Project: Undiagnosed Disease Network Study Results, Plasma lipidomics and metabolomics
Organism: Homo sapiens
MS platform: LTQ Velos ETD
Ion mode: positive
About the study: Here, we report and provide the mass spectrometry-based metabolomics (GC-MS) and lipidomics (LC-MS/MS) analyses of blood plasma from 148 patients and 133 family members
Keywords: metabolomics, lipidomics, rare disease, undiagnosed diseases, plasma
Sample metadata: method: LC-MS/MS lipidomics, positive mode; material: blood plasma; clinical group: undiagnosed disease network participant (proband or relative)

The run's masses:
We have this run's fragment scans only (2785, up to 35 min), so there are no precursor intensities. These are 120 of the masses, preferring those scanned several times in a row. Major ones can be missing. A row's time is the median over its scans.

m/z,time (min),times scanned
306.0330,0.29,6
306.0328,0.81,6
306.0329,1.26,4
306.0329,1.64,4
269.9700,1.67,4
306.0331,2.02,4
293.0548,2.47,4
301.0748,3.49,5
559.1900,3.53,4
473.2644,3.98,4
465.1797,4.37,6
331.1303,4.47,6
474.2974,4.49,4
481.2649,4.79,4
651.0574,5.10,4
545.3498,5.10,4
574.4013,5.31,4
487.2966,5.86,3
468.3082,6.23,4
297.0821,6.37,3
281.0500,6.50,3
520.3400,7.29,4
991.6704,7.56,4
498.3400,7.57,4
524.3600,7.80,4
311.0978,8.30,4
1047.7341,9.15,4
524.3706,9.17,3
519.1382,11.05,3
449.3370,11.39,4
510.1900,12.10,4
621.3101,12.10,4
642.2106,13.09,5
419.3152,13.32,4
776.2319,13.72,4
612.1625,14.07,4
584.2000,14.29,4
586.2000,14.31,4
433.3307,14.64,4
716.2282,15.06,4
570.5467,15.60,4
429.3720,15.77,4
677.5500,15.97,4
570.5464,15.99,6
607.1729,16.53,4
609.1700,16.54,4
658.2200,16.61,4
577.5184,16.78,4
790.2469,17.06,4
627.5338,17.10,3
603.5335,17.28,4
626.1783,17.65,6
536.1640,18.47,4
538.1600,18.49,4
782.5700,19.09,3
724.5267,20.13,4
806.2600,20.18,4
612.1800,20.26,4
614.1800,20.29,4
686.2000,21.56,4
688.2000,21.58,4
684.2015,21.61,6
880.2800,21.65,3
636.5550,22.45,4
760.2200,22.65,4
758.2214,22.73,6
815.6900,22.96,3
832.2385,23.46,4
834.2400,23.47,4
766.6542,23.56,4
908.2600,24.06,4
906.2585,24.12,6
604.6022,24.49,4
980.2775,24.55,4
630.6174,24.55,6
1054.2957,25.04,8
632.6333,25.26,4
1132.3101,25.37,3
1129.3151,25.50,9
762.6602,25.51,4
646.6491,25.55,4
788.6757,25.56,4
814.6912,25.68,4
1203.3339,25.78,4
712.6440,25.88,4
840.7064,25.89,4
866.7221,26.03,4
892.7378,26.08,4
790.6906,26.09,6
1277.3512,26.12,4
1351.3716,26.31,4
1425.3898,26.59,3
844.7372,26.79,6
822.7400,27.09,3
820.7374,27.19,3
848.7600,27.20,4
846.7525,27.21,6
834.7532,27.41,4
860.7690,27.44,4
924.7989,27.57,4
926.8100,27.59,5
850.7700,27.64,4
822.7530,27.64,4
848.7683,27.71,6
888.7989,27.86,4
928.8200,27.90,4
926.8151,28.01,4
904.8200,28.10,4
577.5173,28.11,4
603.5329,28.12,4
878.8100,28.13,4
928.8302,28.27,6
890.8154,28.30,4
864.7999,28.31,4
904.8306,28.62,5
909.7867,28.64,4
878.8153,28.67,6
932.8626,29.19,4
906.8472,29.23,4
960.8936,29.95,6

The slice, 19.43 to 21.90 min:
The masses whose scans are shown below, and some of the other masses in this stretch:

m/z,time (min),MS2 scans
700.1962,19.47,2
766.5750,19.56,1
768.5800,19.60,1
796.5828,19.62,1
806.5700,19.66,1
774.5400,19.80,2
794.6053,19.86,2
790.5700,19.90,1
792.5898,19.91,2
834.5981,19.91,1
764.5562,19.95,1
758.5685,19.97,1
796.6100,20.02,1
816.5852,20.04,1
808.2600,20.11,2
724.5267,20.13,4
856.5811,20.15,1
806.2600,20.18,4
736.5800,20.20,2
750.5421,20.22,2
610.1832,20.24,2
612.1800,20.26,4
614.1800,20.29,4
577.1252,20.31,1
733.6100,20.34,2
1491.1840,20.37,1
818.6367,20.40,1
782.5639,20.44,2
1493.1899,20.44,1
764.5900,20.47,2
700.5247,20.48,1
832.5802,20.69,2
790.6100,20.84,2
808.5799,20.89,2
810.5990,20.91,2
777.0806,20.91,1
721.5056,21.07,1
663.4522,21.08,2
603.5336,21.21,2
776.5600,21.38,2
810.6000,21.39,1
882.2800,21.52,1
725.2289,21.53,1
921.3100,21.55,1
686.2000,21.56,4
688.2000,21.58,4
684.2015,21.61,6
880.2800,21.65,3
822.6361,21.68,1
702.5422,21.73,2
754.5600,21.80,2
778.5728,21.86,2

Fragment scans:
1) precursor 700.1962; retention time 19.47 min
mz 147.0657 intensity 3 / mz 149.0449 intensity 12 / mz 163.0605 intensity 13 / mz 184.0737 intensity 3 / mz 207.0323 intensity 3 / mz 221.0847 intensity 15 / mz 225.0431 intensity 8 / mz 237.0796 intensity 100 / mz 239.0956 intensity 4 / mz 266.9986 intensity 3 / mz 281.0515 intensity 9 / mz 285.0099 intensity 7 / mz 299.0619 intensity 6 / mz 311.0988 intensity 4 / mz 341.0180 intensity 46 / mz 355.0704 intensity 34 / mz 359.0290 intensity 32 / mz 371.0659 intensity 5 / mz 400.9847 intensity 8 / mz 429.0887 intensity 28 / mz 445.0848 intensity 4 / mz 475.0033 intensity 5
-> Likely siloxane background ion.

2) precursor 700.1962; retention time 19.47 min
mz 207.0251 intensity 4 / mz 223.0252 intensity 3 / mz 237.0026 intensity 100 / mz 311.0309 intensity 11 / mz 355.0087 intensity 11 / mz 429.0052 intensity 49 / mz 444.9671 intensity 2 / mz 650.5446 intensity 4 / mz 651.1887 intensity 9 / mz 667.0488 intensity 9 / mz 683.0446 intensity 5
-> Likely siloxane background ion. A better scan would help confirm this.

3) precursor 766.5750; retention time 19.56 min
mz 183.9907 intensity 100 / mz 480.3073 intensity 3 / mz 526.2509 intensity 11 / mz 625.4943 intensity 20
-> Best ion formula, uncertain: C44H81NO7P+. A better scan would help confirm this.

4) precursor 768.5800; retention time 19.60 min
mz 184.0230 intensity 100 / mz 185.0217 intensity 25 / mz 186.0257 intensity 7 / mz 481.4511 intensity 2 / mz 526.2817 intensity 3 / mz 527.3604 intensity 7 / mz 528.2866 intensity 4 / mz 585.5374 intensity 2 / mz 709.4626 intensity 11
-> Best ion formula, uncertain: C44H81NO7P+. The selected precursor is its M+2 isotope peak.

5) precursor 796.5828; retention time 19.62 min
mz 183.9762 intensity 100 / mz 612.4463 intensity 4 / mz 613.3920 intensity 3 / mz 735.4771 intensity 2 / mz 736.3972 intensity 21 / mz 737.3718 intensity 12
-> Best ion formula, uncertain: C45H83NO8P+. A better scan would help confirm this.

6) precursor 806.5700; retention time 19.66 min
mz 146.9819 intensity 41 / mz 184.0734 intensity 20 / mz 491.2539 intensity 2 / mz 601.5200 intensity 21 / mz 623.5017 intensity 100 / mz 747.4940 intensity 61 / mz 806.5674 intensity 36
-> Probably PC 36:3, C44H82NO8P, as [M+Na]+.
Peaks: 146.9819 C2H5NaO4P+ | 601.5200 C39H69O4+ | 747.4940 C41H73NaO8P+ (loss of C3H9N) | 806.5674 C44H82NNaO8P+ precursor

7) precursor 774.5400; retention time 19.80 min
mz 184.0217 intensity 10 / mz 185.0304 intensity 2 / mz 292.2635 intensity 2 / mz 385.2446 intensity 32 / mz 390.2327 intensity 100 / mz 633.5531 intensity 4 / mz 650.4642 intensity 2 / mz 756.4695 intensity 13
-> The ion is C45H77NO7P+. Class: Glycerophospholipids. A better scan would help confirm this.

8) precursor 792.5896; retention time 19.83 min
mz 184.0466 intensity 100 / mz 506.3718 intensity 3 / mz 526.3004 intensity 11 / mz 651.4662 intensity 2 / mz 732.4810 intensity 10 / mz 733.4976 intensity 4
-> Best ion formula, uncertain: C46H83NO7P+. A better scan would help confirm this.

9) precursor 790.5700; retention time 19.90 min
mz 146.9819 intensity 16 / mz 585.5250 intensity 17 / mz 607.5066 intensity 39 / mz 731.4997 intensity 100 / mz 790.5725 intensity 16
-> Likely formula C44H82NO7P ([M+Na]+, ion C44H82NNaO7P+). Class: Glycerophospholipids.
Peaks: 146.9819 C2H5NaO4P+ | 585.5250 C39H69O3+ | 731.4997 C41H73NaO7P+ (loss of C3H9N) | 790.5725 C44H82NNaO7P+ precursor

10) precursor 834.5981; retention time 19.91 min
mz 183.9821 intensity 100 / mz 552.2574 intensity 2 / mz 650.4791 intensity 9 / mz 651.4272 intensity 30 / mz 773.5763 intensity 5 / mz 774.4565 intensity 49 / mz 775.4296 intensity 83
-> Best ion formula, uncertain: C48H85NO8P+. A better scan would help confirm this. Some main peaks are unassigned, so the spectrum may be mixed.

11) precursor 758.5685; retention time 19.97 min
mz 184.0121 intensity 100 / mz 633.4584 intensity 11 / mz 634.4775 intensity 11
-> Best ion formula, uncertain: C42H81NO8P+. A better scan would help confirm this.

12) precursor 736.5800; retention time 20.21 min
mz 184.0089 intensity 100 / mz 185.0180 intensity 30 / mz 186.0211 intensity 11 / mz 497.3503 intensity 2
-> Best ion formula, uncertain: C40H83NO8P+. A better scan would help confirm this.

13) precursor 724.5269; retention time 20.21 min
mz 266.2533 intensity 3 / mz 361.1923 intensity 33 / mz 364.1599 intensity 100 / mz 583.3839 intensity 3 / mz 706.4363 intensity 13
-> Best ion formula, uncertain: C41H75NO7P+. Class: Glycerophospholipids. A better scan would help confirm this.
Peaks: 361.1923 C21H30O3P+

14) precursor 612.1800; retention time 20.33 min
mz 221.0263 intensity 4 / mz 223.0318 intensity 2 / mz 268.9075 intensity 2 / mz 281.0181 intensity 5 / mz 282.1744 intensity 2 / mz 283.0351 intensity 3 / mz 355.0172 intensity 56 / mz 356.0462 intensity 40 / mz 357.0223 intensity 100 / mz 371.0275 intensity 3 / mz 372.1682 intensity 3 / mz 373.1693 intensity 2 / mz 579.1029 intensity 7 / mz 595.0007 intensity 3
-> Likely siloxane background ion. A better scan would help confirm this.

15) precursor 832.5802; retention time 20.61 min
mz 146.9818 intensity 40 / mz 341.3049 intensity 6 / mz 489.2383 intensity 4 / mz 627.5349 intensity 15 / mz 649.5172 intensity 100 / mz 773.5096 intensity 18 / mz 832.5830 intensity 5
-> Tentatively the lipid PC 38:4 (C46H84NO8P, [M+Na]+).
Peaks: 146.9818 C2H5NaO4P+ | 341.3049 C21H41O3+ | 489.2383 C25H39NaO6P+ | 773.5096 C43H75NaO8P+ (loss of C3H9N) | 832.5830 C46H84NNaO8P+ precursor

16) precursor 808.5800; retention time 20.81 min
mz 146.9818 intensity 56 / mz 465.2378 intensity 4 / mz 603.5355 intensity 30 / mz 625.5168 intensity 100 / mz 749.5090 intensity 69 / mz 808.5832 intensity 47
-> Best ion formula, uncertain: C44H84NNaO8P+. Class: Glycerophospholipids.
Peaks: 146.9818 C2H5NaO4P+ | 603.5355 C39H71O4+ | 749.5090 C41H75NaO8P+ (loss of C3H9N) | 808.5832 C44H84NNaO8P+ precursor

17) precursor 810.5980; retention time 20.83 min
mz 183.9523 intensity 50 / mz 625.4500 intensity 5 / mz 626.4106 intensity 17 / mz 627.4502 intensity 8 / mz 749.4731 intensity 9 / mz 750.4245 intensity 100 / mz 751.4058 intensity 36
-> Best ion formula, uncertain: C46H85NO8P+. Some main peaks are unassigned, so the spectrum may be mixed.

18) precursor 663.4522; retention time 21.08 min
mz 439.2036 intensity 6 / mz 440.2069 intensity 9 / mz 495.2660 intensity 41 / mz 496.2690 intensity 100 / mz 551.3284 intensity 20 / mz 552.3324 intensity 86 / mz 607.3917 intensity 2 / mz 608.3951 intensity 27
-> Likely Tris(2,4-di-tert-butylphenyl)phosphate, CC(C)(C)c1ccc(OP(=O)(Oc2ccc(C(C)(C)C)cc2C(C)(C)C)Oc2ccc(C(C)(C)C)cc2C(C)(C)C)c(C(C)(C)C)c1 (C42H63O4P, [M+H]+).

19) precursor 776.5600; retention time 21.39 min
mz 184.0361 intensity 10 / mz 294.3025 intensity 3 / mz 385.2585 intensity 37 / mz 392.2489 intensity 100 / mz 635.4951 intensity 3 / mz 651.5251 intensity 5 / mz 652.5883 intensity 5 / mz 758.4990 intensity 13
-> The ion is C45H79NO7P+. A better scan would help confirm this.
Peaks: 184.0361 C4H11NO5P+

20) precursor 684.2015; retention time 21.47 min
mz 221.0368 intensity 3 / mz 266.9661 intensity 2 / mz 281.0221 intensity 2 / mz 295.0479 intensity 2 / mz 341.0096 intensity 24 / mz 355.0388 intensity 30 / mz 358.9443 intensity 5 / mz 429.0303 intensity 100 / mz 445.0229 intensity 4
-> Likely siloxane background ion. A better scan would help confirm this.

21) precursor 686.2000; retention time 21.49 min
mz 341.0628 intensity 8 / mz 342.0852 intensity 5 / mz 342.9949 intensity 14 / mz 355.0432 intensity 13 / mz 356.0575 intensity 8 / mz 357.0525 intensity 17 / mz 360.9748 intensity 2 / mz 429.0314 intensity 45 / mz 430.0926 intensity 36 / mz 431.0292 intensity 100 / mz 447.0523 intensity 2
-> Likely siloxane background ion. A better scan would help confirm this.

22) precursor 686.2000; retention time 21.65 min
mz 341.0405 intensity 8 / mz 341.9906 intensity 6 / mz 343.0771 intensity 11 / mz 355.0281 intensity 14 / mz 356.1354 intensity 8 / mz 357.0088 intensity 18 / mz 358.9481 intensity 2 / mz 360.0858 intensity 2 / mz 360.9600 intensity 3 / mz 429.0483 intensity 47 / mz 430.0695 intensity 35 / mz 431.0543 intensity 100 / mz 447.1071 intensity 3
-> Likely siloxane background ion. A better scan would help confirm this.

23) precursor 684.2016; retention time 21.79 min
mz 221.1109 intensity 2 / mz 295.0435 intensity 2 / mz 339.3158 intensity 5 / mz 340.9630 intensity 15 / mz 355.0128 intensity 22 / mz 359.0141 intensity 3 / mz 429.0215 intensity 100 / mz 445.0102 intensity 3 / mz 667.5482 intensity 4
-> Likely siloxane background ion. A better scan would help confirm this.

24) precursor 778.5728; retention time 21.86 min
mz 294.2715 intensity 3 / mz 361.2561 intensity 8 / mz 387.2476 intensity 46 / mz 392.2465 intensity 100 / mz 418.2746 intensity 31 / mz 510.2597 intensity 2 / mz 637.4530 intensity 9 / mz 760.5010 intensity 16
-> The ion is C45H81NO7P+. Class: Glycerophospholipids. A better scan would help confirm this.
Peaks: 392.2465 C23H37O3P+• | 418.2746 C28H36NO2+

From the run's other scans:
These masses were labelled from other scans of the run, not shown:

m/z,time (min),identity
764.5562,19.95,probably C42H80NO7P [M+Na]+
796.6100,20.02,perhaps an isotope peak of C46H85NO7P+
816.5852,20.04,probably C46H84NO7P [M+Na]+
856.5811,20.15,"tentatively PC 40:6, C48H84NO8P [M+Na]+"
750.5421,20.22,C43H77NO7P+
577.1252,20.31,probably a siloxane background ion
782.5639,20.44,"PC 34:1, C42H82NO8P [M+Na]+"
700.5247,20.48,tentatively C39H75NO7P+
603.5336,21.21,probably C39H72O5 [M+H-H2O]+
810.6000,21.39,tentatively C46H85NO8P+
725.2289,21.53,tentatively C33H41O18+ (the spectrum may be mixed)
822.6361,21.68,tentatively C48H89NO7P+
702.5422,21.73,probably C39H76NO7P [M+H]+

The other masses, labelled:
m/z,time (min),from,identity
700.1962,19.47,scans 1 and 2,probably a siloxane background ion
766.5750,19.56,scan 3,tentatively C44H81NO7P+
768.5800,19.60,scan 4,perhaps an isotope peak of C44H81NO7P+
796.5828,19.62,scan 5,tentatively C45H83NO8P+
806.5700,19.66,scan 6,"likely PC 36:3, C44H82NO8P [M+Na]+"
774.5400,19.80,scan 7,probably C45H77NO7P+
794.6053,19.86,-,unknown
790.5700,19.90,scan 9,probably C44H82NO7P [M+Na]+
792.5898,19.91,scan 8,tentatively C46H83NO7P+
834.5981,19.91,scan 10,tentatively C48H85NO8P+ (the spectrum may be mixed)
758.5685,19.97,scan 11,tentatively C42H81NO8P+
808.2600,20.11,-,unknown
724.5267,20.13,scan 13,tentatively C41H75NO7P+
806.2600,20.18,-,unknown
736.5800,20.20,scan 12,tentatively C40H83NO8P+
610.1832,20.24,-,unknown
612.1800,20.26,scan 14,probably a siloxane background ion
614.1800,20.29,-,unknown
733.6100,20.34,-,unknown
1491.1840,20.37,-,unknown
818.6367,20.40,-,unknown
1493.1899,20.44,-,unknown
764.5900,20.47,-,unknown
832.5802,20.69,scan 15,"tentatively PC 38:4, C46H84NO8P [M+Na]+"
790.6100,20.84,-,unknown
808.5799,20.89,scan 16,tentatively C44H84NNaO8P+
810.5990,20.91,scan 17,tentatively C46H85NO8P+ (the spectrum may be mixed)
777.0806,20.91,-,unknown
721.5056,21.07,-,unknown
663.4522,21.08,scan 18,"likely Tris(2,4-di-tert-butylphenyl)phosphate, C42H63O4P [M+H]+, usually a lab contaminant"
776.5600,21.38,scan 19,probably C45H79NO7P+
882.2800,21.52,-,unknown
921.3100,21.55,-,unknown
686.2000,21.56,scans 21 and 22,probably a siloxane background ion
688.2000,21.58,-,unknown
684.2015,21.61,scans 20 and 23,probably a siloxane background ion
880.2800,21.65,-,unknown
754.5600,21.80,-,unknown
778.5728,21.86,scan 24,probably C45H81NO7P+